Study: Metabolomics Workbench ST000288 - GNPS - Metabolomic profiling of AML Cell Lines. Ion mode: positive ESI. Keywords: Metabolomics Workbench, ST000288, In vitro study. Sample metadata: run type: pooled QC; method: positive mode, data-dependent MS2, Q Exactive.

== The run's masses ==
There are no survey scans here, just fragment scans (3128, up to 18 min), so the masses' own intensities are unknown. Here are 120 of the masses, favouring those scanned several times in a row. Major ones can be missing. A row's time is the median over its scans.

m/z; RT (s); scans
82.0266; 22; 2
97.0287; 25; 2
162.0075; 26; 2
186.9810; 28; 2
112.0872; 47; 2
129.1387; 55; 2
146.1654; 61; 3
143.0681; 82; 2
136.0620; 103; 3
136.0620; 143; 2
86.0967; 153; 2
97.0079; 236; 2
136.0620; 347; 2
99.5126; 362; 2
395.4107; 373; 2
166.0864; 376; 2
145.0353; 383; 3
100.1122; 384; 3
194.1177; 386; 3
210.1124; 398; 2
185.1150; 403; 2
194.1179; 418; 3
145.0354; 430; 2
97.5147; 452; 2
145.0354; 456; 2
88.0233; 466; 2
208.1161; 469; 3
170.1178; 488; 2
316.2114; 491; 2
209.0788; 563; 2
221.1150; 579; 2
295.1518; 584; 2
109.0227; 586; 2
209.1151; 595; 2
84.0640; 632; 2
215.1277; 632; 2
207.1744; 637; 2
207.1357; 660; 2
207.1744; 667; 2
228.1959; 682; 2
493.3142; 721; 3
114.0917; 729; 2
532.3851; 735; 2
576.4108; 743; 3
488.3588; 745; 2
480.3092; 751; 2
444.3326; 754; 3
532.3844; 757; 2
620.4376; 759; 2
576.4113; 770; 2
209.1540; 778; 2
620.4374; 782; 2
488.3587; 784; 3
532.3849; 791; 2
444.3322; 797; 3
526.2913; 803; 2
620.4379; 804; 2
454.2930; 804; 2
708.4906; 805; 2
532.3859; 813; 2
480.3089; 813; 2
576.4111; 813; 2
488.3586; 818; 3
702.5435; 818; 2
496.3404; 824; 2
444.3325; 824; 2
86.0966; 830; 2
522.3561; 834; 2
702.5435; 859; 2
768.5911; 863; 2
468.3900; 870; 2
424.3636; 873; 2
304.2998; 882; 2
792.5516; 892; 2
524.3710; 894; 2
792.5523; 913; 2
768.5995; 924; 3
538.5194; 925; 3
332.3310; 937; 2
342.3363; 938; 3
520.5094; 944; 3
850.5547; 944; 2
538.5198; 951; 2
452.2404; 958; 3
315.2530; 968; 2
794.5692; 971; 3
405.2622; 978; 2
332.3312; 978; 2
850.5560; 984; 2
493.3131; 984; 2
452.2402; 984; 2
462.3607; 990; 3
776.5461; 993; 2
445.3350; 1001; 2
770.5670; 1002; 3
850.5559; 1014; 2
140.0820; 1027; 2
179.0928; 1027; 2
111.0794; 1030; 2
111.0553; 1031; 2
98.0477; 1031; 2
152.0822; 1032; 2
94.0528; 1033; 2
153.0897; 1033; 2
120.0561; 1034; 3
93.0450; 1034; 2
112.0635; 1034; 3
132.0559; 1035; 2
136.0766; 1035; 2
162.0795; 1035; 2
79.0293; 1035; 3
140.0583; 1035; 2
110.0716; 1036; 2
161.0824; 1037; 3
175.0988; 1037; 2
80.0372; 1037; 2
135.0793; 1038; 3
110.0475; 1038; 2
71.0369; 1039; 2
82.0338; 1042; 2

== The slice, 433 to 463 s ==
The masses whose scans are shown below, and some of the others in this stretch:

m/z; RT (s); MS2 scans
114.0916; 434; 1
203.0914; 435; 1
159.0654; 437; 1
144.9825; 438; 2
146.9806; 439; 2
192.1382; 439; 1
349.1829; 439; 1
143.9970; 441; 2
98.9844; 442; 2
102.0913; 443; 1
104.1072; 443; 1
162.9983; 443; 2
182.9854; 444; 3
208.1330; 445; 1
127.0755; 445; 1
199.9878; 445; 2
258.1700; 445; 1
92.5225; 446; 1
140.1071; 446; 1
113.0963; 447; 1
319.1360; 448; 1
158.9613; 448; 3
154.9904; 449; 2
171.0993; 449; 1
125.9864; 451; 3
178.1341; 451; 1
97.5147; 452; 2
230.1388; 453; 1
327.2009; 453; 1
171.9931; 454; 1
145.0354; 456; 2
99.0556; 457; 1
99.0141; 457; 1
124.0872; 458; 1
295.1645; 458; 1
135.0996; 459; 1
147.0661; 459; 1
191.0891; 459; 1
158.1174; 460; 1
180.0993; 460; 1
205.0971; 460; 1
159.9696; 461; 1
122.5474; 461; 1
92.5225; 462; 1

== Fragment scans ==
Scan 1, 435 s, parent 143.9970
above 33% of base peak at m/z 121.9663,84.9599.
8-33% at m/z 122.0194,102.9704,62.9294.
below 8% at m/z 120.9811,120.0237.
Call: Likely inorganic or metal-containing ion. A better scan would help confirm this. (p = 0.78)

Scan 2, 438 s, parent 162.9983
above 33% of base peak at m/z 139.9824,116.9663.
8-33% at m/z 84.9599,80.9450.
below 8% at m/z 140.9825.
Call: Likely inorganic or metal-containing ion. (p = 0.80)

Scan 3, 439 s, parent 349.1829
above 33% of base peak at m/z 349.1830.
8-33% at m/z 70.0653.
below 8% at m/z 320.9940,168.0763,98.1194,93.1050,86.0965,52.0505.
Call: No confident formula. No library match.

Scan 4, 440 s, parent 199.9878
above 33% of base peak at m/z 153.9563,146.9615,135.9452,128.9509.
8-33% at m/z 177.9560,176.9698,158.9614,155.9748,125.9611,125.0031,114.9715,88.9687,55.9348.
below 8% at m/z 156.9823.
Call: Likely inorganic or metal-containing ion. (p = 0.80)

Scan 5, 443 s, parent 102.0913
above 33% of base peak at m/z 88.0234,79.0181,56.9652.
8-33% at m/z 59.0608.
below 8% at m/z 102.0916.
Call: Best ion formula, uncertain: C5H12NO+. Possibly formed in the source. Some main peaks are unassigned, so the spectrum may be mixed.

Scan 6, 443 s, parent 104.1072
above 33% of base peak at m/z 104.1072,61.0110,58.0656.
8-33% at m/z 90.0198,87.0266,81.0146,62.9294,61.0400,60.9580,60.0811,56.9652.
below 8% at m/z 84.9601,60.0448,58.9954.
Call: Likely formula C5H14NO ([M]+, ion C5H14NO+).

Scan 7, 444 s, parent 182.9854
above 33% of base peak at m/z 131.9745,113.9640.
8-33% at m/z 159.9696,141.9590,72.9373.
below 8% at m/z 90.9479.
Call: Likely inorganic or metal-containing ion. (p = 0.80)

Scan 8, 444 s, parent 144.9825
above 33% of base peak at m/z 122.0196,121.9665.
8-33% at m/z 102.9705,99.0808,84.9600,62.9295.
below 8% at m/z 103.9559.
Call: Likely inorganic or metal-containing ion. (p = 0.80)

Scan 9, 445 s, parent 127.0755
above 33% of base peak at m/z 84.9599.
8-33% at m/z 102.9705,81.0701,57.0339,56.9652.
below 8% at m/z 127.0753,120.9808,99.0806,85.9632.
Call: Likely formula C7H10O2 ([M+H]+, ion C7H11O2+). Some main peaks are unassigned, so the spectrum may be mixed.

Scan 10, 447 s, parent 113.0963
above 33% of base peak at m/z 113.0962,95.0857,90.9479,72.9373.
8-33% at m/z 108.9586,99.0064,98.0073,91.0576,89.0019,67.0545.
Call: Likely formula C7H12O ([M+H]+, ion C7H13O+).

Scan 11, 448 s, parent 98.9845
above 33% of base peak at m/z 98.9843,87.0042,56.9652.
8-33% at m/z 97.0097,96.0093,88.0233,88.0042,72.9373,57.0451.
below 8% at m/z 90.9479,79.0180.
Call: Best ion formula, uncertain: C2H4KO2+. The call may need more than this one scan. Some main peaks are unassigned, so the spectrum may be mixed.

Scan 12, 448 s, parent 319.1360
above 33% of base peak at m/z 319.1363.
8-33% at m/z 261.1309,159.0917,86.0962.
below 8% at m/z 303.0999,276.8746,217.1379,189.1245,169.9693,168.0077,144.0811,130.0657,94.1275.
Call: No confident formula. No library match.

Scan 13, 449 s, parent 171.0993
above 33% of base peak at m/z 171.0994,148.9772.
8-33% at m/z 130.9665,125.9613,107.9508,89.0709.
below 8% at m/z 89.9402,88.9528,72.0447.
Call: Ion formula C7H16NaO3+; adduct and structure open. Another ion of the same compound would help confirm this. Some main peaks are unassigned, so the spectrum may be mixed.

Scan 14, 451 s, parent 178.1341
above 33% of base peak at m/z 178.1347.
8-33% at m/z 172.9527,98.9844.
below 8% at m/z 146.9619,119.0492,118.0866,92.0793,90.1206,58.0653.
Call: No confident formula. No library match.

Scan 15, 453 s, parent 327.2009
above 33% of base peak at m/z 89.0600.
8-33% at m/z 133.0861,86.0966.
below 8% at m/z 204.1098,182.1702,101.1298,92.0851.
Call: No confident formula. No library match.

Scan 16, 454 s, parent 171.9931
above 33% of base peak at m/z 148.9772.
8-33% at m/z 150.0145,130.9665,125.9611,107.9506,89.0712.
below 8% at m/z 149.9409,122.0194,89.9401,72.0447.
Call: Likely inorganic or metal-containing ion. (p = 0.80)

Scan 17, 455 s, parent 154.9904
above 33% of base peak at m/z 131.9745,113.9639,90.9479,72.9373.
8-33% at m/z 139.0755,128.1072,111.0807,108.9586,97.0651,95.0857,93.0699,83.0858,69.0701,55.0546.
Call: Likely inorganic or metal-containing ion. (p = 0.80)

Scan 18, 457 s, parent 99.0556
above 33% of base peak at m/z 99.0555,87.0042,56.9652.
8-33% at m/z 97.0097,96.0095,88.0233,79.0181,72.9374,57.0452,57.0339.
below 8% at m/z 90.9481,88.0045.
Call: Precursor loses C2H2O to 57.0452. No confident formula. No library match.

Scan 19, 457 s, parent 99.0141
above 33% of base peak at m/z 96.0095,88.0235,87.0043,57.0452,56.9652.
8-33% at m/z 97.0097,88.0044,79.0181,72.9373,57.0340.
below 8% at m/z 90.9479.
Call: No confident formula. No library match.

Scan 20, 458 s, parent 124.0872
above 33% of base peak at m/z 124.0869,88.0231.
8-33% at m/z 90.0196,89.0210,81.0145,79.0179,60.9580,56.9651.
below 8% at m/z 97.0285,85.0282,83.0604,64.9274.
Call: Best ion formula, uncertain: C6H10N3+. The call may need more than this one scan. Some main peaks are unassigned, so the spectrum may be mixed.

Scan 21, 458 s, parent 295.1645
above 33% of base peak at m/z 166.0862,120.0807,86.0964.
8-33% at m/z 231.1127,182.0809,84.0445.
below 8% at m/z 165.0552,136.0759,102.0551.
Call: [M+H]+ of C15H22N2O4; a weak lead is H-Leu-Tyr-OH, CC(C)CC(N)C(=O)NC(Cc1ccc(O)cc1)C(=O)O or something close to it. (p = 0.55). Likely class: Carboxylic acids and derivatives.
Peaks:
84.0445: C4H6NO+
86.0964: C5H12N+
102.0551: C4H8NO2+ (C11H15NO2 lost)
120.0807: C8H10N+ (C7H13NO4 lost)
136.0759: C8H10NO+ (C7H13NO3 lost)
165.0552: C9H9O3+ (C6H14N2O lost)
166.0862: C9H12NO2+ (C6H11NO2 lost)
182.0809: C9H12NO3+ (C6H11NO lost)
231.1127: C13H15N2O2+

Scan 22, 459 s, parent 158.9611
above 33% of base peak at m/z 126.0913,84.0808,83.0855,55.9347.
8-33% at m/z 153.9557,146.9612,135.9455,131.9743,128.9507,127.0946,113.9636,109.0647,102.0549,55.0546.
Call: Likely inorganic or metal-containing ion. A better scan would help confirm this. (p = 0.78)

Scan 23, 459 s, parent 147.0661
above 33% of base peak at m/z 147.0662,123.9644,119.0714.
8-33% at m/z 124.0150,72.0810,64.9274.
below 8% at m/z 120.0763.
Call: Precursor loses CO to 119.0714. No confident formula. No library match.

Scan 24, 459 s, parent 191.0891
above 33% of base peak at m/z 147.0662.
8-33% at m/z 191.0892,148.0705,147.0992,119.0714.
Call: Likely siloxane background ion. (p = 0.95)

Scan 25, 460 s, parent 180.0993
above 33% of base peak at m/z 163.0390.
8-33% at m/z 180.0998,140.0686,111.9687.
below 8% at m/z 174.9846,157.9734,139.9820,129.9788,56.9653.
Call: Ion formula C8H15NNaO2+; adduct and structure open. Another ion of the same compound would help confirm this. Some main peaks are unassigned, so the spectrum may be mixed.

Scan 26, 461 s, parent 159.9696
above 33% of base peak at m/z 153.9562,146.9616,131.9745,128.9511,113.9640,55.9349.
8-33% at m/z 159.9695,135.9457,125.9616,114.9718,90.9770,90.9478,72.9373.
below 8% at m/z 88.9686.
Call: Likely inorganic or metal-containing ion. (p = 0.80)

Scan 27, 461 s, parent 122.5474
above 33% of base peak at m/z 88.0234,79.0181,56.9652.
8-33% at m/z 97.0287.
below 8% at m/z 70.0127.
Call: No confident formula. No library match.

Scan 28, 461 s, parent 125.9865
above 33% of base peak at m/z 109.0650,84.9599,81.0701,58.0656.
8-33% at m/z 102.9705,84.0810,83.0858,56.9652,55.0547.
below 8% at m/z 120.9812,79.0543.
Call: No confident formula. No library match.

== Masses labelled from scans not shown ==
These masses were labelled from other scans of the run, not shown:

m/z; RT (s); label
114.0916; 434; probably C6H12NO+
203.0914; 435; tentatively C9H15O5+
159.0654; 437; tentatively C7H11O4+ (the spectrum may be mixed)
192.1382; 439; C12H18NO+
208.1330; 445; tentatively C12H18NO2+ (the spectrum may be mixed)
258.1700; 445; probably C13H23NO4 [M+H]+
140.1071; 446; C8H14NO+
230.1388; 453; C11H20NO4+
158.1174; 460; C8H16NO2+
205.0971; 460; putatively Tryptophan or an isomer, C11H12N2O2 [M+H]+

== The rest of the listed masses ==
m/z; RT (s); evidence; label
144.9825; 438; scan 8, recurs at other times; probably an inorganic or metal-containing ion (perhaps background, or a peak's tail)
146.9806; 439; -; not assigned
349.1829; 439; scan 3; not assigned
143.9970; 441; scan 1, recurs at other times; probably an inorganic or metal-containing ion (perhaps background, or a peak's tail)
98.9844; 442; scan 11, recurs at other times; tentatively C2H4KO2+ (the spectrum may be mixed) (perhaps background, or a peak's tail)
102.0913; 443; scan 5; tentatively C5H12NO+ (the spectrum may be mixed)
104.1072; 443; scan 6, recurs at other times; probably C5H14NO [M]+ (perhaps background, or a peak's tail)
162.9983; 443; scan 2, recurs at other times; probably an inorganic or metal-containing ion (perhaps background, or a peak's tail)
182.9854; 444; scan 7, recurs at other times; probably an inorganic or metal-containing ion (perhaps background, or a peak's tail)
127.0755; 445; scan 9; probably C7H10O2 [M+H]+ (the spectrum may be mixed)
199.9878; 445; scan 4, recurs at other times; probably an inorganic or metal-containing ion (perhaps background, or a peak's tail)
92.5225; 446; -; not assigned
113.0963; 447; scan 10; probably C7H12O [M+H]+
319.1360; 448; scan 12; not assigned
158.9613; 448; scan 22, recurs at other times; probably an inorganic or metal-containing ion (perhaps background, or a peak's tail)
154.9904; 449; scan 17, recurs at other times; probably an inorganic or metal-containing ion (perhaps background, or a peak's tail)
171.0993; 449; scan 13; probably C7H16NaO3+ (the spectrum may be mixed)
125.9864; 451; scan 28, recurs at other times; not assigned (perhaps background, or a peak's tail)
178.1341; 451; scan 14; not assigned
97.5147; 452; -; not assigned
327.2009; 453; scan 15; not assigned
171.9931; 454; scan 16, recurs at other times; probably an inorganic or metal-containing ion (perhaps background, or a peak's tail)
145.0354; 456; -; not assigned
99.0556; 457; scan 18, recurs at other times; not assigned (perhaps background, or a peak's tail)
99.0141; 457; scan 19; not assigned
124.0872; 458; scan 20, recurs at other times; tentatively C6H10N3+ (the spectrum may be mixed) (perhaps background, or a peak's tail)
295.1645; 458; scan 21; tentatively H-Leu-Tyr-OH or an isomer, C15H22N2O4 [M+H]+
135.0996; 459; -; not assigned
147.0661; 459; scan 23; not assigned
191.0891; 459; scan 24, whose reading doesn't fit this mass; not assigned
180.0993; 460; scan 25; probably C8H15NNaO2+ (the spectrum may be mixed)
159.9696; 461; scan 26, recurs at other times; probably an inorganic or metal-containing ion (perhaps background, or a peak's tail)
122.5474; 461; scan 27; not assigned
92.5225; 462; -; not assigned